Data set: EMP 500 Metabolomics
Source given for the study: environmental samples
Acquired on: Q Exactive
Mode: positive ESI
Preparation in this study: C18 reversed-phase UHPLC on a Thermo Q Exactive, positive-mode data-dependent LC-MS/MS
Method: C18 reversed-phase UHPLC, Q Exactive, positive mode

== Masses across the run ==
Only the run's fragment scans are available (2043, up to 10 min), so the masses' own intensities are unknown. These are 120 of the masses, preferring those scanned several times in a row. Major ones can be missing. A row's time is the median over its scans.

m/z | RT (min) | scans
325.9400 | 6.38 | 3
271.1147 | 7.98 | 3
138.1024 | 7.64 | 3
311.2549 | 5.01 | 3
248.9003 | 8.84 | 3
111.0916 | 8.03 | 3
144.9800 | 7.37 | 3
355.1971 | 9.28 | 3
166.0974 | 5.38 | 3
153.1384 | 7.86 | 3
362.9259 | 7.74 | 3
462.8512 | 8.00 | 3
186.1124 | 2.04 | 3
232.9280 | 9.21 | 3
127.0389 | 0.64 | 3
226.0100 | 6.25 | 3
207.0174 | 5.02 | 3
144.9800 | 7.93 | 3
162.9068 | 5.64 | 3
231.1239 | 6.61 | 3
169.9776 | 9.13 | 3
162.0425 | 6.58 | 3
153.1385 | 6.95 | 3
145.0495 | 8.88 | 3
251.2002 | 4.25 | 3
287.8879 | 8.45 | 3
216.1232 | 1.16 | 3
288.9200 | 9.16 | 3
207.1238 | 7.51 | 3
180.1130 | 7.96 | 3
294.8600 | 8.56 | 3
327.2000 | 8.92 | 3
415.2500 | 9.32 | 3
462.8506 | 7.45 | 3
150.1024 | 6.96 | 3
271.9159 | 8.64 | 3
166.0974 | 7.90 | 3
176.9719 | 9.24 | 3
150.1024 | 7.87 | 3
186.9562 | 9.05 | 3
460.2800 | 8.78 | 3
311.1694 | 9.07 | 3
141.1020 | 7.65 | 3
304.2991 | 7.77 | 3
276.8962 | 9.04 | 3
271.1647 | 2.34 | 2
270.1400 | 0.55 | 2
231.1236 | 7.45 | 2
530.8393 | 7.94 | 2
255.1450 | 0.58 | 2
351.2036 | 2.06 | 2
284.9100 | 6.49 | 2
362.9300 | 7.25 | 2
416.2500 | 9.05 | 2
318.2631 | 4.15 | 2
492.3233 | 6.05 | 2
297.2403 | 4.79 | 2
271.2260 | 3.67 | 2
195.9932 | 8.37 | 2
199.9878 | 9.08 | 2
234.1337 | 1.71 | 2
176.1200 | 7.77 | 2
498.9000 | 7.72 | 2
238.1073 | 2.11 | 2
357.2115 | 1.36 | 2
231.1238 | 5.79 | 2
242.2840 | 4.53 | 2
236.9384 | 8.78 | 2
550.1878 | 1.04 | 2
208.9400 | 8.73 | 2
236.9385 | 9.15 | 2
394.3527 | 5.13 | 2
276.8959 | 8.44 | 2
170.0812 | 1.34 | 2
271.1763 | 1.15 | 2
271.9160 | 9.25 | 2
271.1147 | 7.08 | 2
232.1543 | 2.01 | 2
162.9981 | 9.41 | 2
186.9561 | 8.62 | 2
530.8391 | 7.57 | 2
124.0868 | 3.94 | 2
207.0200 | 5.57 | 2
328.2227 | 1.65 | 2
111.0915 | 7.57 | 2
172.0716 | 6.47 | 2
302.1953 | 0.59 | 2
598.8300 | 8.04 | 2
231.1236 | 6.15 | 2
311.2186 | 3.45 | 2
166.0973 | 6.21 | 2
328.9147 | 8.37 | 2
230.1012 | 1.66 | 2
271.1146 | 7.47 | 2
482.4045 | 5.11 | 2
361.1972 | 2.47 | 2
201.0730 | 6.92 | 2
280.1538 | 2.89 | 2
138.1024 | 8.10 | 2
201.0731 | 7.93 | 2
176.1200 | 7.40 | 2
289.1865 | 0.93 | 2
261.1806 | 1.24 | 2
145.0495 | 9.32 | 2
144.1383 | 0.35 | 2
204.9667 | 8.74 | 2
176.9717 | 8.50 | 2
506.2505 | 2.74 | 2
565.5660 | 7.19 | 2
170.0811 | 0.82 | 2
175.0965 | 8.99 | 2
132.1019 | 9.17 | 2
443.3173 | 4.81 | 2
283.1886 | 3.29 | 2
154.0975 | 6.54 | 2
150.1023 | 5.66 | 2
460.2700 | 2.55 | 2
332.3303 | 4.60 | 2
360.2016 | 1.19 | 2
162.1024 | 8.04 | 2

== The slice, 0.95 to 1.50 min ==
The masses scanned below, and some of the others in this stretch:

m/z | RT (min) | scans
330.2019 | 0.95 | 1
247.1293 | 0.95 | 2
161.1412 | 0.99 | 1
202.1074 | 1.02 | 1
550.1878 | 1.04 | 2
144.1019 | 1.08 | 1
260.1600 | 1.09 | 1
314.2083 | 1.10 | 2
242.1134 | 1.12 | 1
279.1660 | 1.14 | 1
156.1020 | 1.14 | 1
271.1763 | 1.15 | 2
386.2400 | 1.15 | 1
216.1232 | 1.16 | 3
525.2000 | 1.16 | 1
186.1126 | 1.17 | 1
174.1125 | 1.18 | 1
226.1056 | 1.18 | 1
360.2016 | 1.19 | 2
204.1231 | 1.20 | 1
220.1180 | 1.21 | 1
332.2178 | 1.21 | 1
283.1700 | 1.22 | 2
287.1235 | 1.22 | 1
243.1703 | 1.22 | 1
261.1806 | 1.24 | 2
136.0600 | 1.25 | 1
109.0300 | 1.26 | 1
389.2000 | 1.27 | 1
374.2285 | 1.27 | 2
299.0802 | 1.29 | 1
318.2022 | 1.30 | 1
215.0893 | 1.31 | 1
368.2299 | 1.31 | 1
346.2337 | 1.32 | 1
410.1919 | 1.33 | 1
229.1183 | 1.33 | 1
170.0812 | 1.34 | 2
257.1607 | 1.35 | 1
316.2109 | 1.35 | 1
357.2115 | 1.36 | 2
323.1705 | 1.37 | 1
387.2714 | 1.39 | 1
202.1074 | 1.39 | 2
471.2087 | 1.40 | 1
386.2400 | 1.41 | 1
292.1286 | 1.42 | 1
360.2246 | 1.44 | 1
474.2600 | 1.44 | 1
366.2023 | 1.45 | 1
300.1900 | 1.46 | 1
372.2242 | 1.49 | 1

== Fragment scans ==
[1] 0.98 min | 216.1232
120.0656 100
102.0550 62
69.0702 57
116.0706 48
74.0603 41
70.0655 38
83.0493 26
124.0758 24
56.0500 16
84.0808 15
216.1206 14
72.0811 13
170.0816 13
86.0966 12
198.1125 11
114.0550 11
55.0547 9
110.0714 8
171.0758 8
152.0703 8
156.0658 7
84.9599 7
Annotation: Likely formula C10H17NO4 ([M+H]+, ion C10H18NO4+). Likely class: Carboxylic acids and derivatives.
Peaks:
55.0547 = C4H7+
56.0500 = C3H6N+
69.0702 = C5H9+
70.0655 = C4H8N+
72.0811 = C4H10N+
74.0603 = C3H8NO+
83.0493 = C5H7O+
84.0808 = C5H10N+
86.0966 = C5H12N+
102.0550 = C4H8NO2+
114.0550 = C5H8NO2+
116.0706 = C5H10NO2+
120.0656 = C4H10NO3+
124.0758 = C7H10NO+
152.0703 = C8H10NO2+
156.0658 = C7H10NO3+
170.0816 = C8H12NO3+
198.1125 = C10H16NO3+
216.1206 = precursor
Ranked candidates for C10H17NO4 [M+H]+:
2-(hex-2-enoylamino)-3-hydroxybutanoic acid, CCCC=CC(=O)NC(C(=O)O)C(C)O (in silico) 13%
none of these 87%

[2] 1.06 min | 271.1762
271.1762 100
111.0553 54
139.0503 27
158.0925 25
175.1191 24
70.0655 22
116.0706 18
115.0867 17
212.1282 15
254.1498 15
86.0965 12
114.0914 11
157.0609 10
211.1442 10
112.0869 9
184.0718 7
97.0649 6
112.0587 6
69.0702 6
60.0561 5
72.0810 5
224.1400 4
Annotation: Likely formula C12H22N4O3 ([M+H]+, ion C12H23N4O3+).
Peaks:
69.0702 = C5H9+
70.0655 = C4H8N+
72.0810 = C4H10N+
86.0965 = C5H12N+
97.0649 = C6H9O+
111.0553 = C5H7N2O+
112.0869 = C5H10N3+
114.0914 = C6H12NO+
115.0867 = C5H11N2O+
116.0706 = C5H10NO2+
139.0503 = C6H7N2O2+
157.0609 = C6H9N2O3+
158.0925 = C6H12N3O2+
175.1191 = C6H15N4O2+
184.0718 = C7H10N3O3+
211.1442 = C11H19N2O2+
212.1282 = C11H18NO3+
224.1400 = C11H18N3O2+
254.1498 = C12H20N3O3+
271.1762 = precursor
Ranked candidates for C12H22N4O3 [M+H]+:
CCCC=CC(=O)NC(CCCNC(=N)N)C(=O)O (in silico) 11%
none of these 89%

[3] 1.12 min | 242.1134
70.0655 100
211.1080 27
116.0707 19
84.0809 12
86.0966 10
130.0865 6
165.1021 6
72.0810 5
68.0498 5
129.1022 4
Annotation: Likely formula C10H15N3O4 ([M+H]+, ion C10H16N3O4+). Likely class: Carboxylic acids and derivatives.
Peaks:
68.0498 = C4H6N+
70.0655 = C4H8N+
72.0810 = C4H10N+
84.0809 = C5H10N+
86.0966 = C5H12N+
116.0707 = C5H10NO2+
129.1022 = C6H13N2O+
130.0865 = C6H12NO2+
165.1021 = C9H13N2O+
Ranked candidates for C10H15N3O4 [M+H]+:
O=NN1CCCC1C(=O)N1CCCC1C(=O)O (in silico) 19%
none of these 81%

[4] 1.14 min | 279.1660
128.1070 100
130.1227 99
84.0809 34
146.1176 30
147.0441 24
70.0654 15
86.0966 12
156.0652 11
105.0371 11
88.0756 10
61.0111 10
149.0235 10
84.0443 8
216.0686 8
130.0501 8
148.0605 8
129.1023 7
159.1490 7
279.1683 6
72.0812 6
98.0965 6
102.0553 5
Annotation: Small ions: 146.1176 C7H16NO2+, 130.0501 C5H8NO3+, 129.1023 C6H13N2O+, 128.1070 C7H14NO+, 102.0553 C4H8NO2+, 88.0756 C4H10NO+, 86.0966 C5H12N+, 84.0809 C5H10N+, 84.0443 C4H6NO+, 72.0812 C4H10N+, 70.0654 C4H8N+. Commonly read as 84.0809 (lysine or pipecolate immonium), 70.0654 (proline immonium), though other structures fit. Formula candidates: C10H23N4O5+, score 0.17. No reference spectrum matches.

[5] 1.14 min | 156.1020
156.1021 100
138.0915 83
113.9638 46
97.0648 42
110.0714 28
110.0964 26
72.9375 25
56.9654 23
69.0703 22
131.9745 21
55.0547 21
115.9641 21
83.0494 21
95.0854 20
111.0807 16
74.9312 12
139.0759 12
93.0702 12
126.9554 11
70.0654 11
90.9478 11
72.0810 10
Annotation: Ion formula C8H14NO2+; adduct and structure open.
Peaks:
55.0547 = C4H7+
69.0703 = C5H9+
70.0654 = C4H8N+
72.0810 = C4H10N+
83.0494 = C5H7O+
93.0702 = C7H9+
95.0854 = C7H11+
97.0648 = C6H9O+
110.0964 = C7H12N+
111.0807 = C7H11O+
138.0915 = C8H12NO+
139.0759 = C8H11O2+
156.1021 = precursor

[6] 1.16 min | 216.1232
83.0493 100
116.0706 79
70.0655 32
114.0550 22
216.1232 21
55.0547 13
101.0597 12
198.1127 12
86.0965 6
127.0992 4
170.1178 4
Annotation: Level 3: related to the [M+H]+ ion of 3-hydroxypentanoyl leucine, CCC(O)CC(=O)NC(CC(C)C)C(=O)O, with -CH4 (-16.0313 Da). Likely C10H17NO4, observed as [M+H]+. The scaffold is a hypothesis.
Peaks:
55.0547 = C4H7+
70.0655 = C4H8N+
83.0493 = C5H7O+
86.0965 = C5H12N+
101.0597 = C5H9O2+
114.0550 = C5H8NO2+
116.0706 = C5H10NO2+
170.1178 = C9H16NO2+
198.1127 = C10H16NO3+
216.1232 = precursor

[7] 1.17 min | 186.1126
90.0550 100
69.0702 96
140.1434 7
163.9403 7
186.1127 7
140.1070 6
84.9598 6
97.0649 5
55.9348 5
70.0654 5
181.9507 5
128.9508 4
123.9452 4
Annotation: Ion formula C9H16NO3+; adduct and structure open. Likely class: Carboxylic acids and derivatives.
Peaks:
69.0702 = C5H9+
70.0654 = C4H8N+
90.0550 = C3H8NO2+
97.0649 = C6H9O+
140.1070 = C8H14NO+
186.1127 = precursor

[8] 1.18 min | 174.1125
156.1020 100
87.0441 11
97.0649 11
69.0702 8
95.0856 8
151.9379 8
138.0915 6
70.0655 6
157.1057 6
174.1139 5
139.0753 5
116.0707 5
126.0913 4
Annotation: Likely formula C8H15NO3 ([M+H]+, ion C8H16NO3+).
Peaks:
69.0702 = C5H9+
70.0655 = C4H8N+
87.0441 = C4H7O2+
95.0856 = C7H11+
97.0649 = C6H9O+
116.0707 = C5H10NO2+
126.0913 = C7H12NO+
138.0915 = C8H12NO+
139.0753 = C8H11O2+
156.1020 = C8H14NO2+
174.1139 = precursor

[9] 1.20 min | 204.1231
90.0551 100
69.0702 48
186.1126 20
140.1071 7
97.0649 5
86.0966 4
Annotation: Ion formula C9H18NO4+; adduct and structure open.
Peaks:
69.0702 = C5H9+
86.0966 = C5H12N+
90.0551 = C3H8NO2+
97.0649 = C6H9O+
140.1071 = C8H14NO+
186.1126 = C9H16NO3+

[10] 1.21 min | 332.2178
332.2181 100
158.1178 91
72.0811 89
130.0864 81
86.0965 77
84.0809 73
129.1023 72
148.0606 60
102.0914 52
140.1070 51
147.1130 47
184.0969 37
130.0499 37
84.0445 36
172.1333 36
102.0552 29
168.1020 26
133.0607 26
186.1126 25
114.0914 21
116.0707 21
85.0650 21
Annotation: Likely formula C15H29N3O5 ([M+H]+, ion C15H30N3O5+).
Peaks:
72.0811 = C4H10N+
84.0445 = C4H6NO+
84.0809 = C5H10N+
85.0650 = C5H9O+
86.0965 = C5H12N+
102.0552 = C4H8NO2+
102.0914 = C5H12NO+
114.0914 = C6H12NO+
116.0707 = C5H10NO2+
129.1023 = C6H13N2O+
130.0499 = C5H8NO3+
130.0864 = C6H12NO2+
133.0607 = C4H9N2O3+
140.1070 = C8H14NO+
147.1130 = C6H15N2O2+
148.0606 = C5H10NO4+
158.1178 = C8H16NO2+
168.1020 = C9H14NO2+
172.1333 = C9H18NO2+
184.0969 = C9H14NO3+
186.1126 = C9H16NO3+
332.2181 = precursor

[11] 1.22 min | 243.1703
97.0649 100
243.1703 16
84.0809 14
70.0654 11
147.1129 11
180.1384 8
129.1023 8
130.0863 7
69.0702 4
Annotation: Likely formula C12H22N2O3 ([M+H]+, ion C12H23N2O3+). Likely class: Carboxylic acids and derivatives.
Peaks:
69.0702 = C5H9+
70.0654 = C4H8N+
84.0809 = C5H10N+
97.0649 = C6H9O+
129.1023 = C6H13N2O+
130.0863 = C6H12NO2+
147.1129 = C6H15N2O2+
180.1384 = C11H18NO+
243.1703 = precursor

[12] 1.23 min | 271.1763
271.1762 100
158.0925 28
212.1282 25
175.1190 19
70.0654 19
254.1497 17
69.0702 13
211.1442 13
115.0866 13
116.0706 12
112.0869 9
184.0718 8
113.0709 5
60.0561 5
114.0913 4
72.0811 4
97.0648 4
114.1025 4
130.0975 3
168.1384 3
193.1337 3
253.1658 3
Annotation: Ion formula C12H23N4O3+; adduct and structure open. Likely class: Carboxylic acids and derivatives.
Peaks:
69.0702 = C5H9+
70.0654 = C4H8N+
72.0811 = C4H10N+
97.0648 = C6H9O+
112.0869 = C5H10N3+
113.0709 = C5H9N2O+
114.0913 = C6H12NO+
114.1025 = C5H12N3+
115.0866 = C5H11N2O+
116.0706 = C5H10NO2+
130.0975 = C5H12N3O+
158.0925 = C6H12N3O2+
168.1384 = C10H18NO+
175.1190 = C6H15N4O2+
184.0718 = C7H10N3O3+
193.1337 = C11H17N2O+
211.1442 = C11H19N2O2+
212.1282 = C11H18NO3+
253.1658 = C12H21N4O2+
254.1497 = C12H20N3O3+
271.1762 = precursor

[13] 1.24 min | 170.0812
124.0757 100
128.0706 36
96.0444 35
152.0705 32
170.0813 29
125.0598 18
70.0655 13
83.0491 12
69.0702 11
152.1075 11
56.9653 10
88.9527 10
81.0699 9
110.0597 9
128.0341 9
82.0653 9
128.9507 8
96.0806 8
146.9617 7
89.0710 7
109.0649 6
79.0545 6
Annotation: Likely formula C8H11NO3 ([M+H]+, ion C8H12NO3+).
Peaks:
69.0702 = C5H9+
70.0655 = C4H8N+
79.0545 = C6H7+
81.0699 = C6H9+
82.0653 = C5H8N+
83.0491 = C5H7O+
96.0444 = C5H6NO+
96.0806 = C6H10N+
109.0649 = C7H9O+
110.0597 = C6H8NO+
124.0757 = C7H10NO+
125.0598 = C7H9O2+
128.0341 = C5H6NO3+
128.0706 = C6H10NO2+
152.0705 = C8H10NO2+
170.0813 = precursor

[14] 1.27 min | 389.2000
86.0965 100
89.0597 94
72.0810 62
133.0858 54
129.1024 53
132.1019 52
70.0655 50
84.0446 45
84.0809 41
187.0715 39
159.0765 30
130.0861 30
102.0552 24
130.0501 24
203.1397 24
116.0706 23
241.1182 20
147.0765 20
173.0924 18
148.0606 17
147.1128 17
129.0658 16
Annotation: Likely formula C16H28N4O7 ([M+H]+, ion C16H29N4O7+).
Peaks:
70.0655 = C4H8N+
72.0810 = C4H10N+
84.0446 = C4H6NO+
84.0809 = C5H10N+
86.0965 = C5H12N+
89.0597 = C4H9O2+
102.0552 = C4H8NO2+
116.0706 = C5H10NO2+
129.0658 = C5H9N2O2+
129.1024 = C6H13N2O+
130.0501 = C5H8NO3+
130.0861 = C6H12NO2+
132.1019 = C6H14NO2+
133.0858 = C6H13O3+
147.0765 = C5H11N2O3+
147.1128 = C6H15N2O2+
148.0606 = C5H10NO4+
159.0765 = C6H11N2O3+
173.0924 = C7H13N2O3+
187.0715 = C7H11N2O4+
203.1397 = C9H19N2O3+
241.1182 = C11H17N2O4+

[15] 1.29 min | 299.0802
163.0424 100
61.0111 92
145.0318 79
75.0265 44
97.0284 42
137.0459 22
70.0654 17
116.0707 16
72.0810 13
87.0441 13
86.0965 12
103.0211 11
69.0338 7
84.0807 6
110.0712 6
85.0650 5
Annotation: [M+H]+ of C11H14N4O4S. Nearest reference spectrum 5'-Methylthioinosine, CSCC1OC(n2cnc3c(=O)nc[nH]c32)C(O)C1O; the fit is partial, so an isomer is as likely.
Peaks:
61.0111 = C2H5S+
69.0338 = C4H5O+
75.0265 = C3H7S+
97.0284 = C5H5O2+
103.0211 = C4H7OS+
137.0459 = C5H5N4O+
145.0318 = C6H9O2S+
163.0424 = C6H11O3S+

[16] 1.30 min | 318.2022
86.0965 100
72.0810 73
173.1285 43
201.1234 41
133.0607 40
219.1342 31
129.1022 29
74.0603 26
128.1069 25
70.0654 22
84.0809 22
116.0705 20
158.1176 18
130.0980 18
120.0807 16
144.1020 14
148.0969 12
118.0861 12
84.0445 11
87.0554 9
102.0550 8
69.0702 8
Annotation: Likely formula C14H27N3O5 ([M+H]+, ion C14H28N3O5+).
Peaks:
69.0702 = C5H9+
70.0654 = C4H8N+
72.0810 = C4H10N+
74.0603 = C3H8NO+
84.0445 = C4H6NO+
84.0809 = C5H10N+
86.0965 = C5H12N+
87.0554 = C3H7N2O+
102.0550 = C4H8NO2+
116.0705 = C5H10NO2+
118.0861 = C5H12NO2+
120.0807 = C8H10N+
128.1069 = C7H14NO+
129.1022 = C6H13N2O+
130.0980 = C5H12N3O+
133.0607 = C4H9N2O3+
144.1020 = C7H14NO2+
148.0969 = C6H14NO3+
158.1176 = C8H16NO2+
173.1285 = C8H17N2O2+
201.1234 = C9H17N2O3+
219.1342 = C9H19N2O4+
Ranked candidates for C14H27N3O5 [M+H]+:
Val-Thr-Val, CC(C)C(N)C(=O)NC(C(=O)NC(C(=O)O)C(C)C)C(C)O 25%
none of these 75%

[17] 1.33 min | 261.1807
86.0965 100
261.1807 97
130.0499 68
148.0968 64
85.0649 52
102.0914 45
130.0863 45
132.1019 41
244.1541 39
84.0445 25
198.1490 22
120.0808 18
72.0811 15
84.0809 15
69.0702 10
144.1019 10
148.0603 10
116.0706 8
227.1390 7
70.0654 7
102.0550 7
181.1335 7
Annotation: Likely formula C12H24N2O4 ([M+H]+, ion C12H25N2O4+). Likely class: Carboxylic acids and derivatives.
Peaks:
69.0702 = C5H9+
70.0654 = C4H8N+
72.0811 = C4H10N+
84.0445 = C4H6NO+
84.0809 = C5H10N+
85.0649 = C5H9O+
86.0965 = C5H12N+
102.0550 = C4H8NO2+
102.0914 = C5H12NO+
116.0706 = C5H10NO2+
120.0808 = C8H10N+
130.0499 = C5H8NO3+
130.0863 = C6H12NO2+
132.1019 = C6H14NO2+
144.1019 = C7H14NO2+
148.0603 = C5H10NO4+
148.0968 = C6H14NO3+
181.1335 = C10H17N2O+
198.1490 = C11H20NO2+
227.1390 = C11H19N2O3+
244.1541 = C12H22NO4+
261.1807 = precursor

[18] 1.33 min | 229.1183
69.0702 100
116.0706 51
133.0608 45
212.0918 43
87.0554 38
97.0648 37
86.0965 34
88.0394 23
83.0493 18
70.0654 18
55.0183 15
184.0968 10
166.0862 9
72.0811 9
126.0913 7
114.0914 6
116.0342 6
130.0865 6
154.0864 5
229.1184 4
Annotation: Ion formula C10H17N2O4+; adduct and structure open. Likely class: Carboxylic acids and derivatives.
Peaks:
55.0183 = C3H3O+
69.0702 = C5H9+
70.0654 = C4H8N+
72.0811 = C4H10N+
83.0493 = C5H7O+
86.0965 = C5H12N+
87.0554 = C3H7N2O+
88.0394 = C3H6NO2+
97.0648 = C6H9O+
114.0914 = C6H12NO+
116.0342 = C4H6NO3+
116.0706 = C5H10NO2+
126.0913 = C7H12NO+
130.0865 = C6H12NO2+
133.0608 = C4H9N2O3+
154.0864 = C8H12NO2+
166.0862 = C9H12NO2+
184.0968 = C9H14NO3+
212.0918 = C10H14NO4+
229.1184 = precursor

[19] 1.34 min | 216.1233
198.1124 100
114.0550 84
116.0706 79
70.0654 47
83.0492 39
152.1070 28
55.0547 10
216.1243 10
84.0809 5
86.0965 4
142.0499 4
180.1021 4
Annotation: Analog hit: 3-hydroxynonanoyl proline | CCCCCCC(O)CC(=O)N1CCCC1C(=O)O | [M+H]+ | delta -56.0626 | -C4H8. That gives C10H17NO4 ([M+H]+). Probably C4H8 fewer (shorter chain); the site is not known. The scaffold is a hypothesis.
Peaks:
55.0547 = C4H7+
70.0654 = C4H8N+
83.0492 = C5H7O+
114.0550 = C5H8NO2+
116.0706 = C5H10NO2+
152.1070 = C9H14NO+
198.1124 = C10H16NO3+
216.1243 = precursor

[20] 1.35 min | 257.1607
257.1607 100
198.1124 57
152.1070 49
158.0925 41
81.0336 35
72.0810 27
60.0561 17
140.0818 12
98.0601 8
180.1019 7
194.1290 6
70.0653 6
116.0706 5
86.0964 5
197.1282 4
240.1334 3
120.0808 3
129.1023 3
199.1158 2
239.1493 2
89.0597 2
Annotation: Likely formula C11H20N4O3 ([M+H]+, ion C11H21N4O3+). Likely class: Carboxylic acids and derivatives.
Peaks:
70.0653 = C4H8N+
72.0810 = C4H10N+
81.0336 = C5H5O+
86.0964 = C5H12N+
98.0601 = C5H8NO+
116.0706 = C5H10NO2+
120.0808 = C8H10N+
129.1023 = C6H13N2O+
140.0818 = C6H10N3O+
152.1070 = C9H14NO+
158.0925 = C6H12N3O2+
180.1019 = C10H14NO2+
194.1290 = C10H16N3O+
197.1282 = C10H17N2O2+
198.1124 = C10H16NO3+
239.1493 = C11H19N4O2+
240.1334 = C11H18N3O3+
257.1607 = precursor

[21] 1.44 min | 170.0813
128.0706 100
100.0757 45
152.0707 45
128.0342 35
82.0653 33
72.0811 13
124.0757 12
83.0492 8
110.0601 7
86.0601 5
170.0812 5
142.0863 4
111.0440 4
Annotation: Ion formula C8H12NO3+; adduct and structure open.
Peaks:
72.0811 = C4H10N+
82.0653 = C5H8N+
83.0492 = C5H7O+
86.0601 = C4H8NO+
100.0757 = C5H10NO+
110.0601 = C6H8NO+
111.0440 = C6H7O2+
124.0757 = C7H10NO+
128.0342 = C5H6NO3+
128.0706 = C6H10NO2+
142.0863 = C7H12NO2+
152.0707 = C8H10NO2+
170.0812 = precursor

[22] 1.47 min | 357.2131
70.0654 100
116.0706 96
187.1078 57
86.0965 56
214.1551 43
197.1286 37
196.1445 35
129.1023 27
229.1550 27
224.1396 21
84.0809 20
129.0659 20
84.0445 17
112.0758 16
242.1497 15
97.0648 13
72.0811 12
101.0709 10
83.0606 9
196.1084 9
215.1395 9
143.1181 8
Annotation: Likely formula C16H28N4O5 ([M+H]+, ion C16H29N4O5+).
Peaks:
70.0654 = C4H8N+
72.0811 = C4H10N+
83.0606 = C4H7N2+
84.0445 = C4H6NO+
84.0809 = C5H10N+
86.0965 = C5H12N+
97.0648 = C6H9O+
101.0709 = C4H9N2O+
112.0758 = C6H10NO+
116.0706 = C5H10NO2+
129.0659 = C5H9N2O2+
129.1023 = C6H13N2O+
143.1181 = C7H15N2O+
187.1078 = C8H15N2O3+
196.1084 = C9H14N3O2+
196.1445 = C10H18N3O+
197.1286 = C10H17N2O2+
214.1551 = C10H20N3O2+
215.1395 = C10H19N2O3+
224.1396 = C11H18N3O2+
229.1550 = C11H21N2O3+
242.1497 = C11H20N3O3+
Ranked candidates for C16H28N4O5 [M+H]+:
Gln-Ile-Pro, CCC(C)C(NC(=O)C(N)CCC(N)=O)C(=O)N1CCCC1C(=O)O 14%
Gln-Leu-Pro, CC(C)CC(NC(=O)C(N)CCC(N)=O)C(=O)N1CCCC1C(=O)O 8%
none of these 78%

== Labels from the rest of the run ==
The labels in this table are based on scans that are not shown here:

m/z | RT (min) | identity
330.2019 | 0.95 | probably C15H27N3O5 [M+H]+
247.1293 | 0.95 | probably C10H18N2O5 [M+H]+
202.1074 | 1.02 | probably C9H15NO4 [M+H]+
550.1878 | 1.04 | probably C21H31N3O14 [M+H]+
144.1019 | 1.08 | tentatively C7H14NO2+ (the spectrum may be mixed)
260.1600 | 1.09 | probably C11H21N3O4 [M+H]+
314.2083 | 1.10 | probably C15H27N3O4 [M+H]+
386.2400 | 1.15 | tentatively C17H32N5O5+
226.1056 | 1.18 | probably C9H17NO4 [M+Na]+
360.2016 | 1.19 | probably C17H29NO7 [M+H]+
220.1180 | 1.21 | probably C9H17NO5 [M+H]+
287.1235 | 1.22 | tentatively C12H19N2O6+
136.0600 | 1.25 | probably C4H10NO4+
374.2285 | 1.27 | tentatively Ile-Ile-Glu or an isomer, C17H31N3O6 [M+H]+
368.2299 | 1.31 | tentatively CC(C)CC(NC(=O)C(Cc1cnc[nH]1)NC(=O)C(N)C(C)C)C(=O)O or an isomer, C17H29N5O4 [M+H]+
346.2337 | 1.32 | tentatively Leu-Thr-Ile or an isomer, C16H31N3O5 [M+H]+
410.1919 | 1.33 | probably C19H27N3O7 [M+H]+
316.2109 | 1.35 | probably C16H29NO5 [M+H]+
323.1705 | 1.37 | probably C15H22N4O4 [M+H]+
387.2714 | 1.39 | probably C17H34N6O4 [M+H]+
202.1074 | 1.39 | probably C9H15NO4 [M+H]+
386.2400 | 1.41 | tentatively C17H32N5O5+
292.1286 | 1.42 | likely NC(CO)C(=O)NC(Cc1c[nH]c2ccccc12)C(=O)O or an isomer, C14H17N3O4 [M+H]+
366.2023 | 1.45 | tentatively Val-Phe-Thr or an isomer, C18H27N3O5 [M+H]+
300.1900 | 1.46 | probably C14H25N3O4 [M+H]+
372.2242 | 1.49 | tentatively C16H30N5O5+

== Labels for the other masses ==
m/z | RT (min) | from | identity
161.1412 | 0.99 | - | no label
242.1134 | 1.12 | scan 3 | probably C10H15N3O4 [M+H]+
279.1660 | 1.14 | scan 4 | no label
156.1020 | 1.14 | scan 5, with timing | probably [M+H-H2O]+ of the molecule that gives 174.1125 (C8H15NO3)
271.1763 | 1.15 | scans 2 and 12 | probably C12H22N4O3 [M+H]+
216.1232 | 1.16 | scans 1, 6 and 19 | probably C10H17NO4 [M+H]+
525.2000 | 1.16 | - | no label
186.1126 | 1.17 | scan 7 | C9H16NO3+
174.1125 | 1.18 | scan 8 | probably C8H15NO3 [M+H]+
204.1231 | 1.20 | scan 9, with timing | probably [M+H]+ of the molecule that gives 226.1056 (C9H17NO4)
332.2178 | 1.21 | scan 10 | probably C15H29N3O5 [M+H]+
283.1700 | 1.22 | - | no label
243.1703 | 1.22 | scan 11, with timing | probably [M+H-H2O]+ of the molecule that gives 261.1806 (C12H24N2O4)
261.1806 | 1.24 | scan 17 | probably C12H24N2O4 [M+H]+
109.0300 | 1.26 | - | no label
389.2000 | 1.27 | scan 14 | probably C16H28N4O7 [M+H]+
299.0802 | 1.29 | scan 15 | tentatively 5'-Methylthioinosine or an isomer, C11H14N4O4S [M+H]+
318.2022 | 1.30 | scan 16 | probably C14H27N3O5 [M+H]+
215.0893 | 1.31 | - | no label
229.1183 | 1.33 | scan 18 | C10H17N2O4+
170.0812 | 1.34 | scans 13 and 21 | probably C8H11NO3 [M+H]+
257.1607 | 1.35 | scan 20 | probably C11H20N4O3 [M+H]+
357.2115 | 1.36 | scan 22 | probably C16H28N4O5 [M+H]+
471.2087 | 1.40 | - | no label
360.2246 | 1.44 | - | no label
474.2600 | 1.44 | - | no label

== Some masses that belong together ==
- At 1.18 min, 2 masses probably come from one molecule, C8H15NO3: 174.1125 [M+H]+ and 156.1020 [M+H-H2O]+.
- At 1.18 min, 2 masses probably come from one molecule, C9H17NO4: 226.1056 [M+Na]+ and 204.1231 [M+H]+.
- At 1.24 min, 2 masses probably come from one molecule, C12H24N2O4: 261.1806 [M+H]+ and 243.1703 [M+H-H2O]+.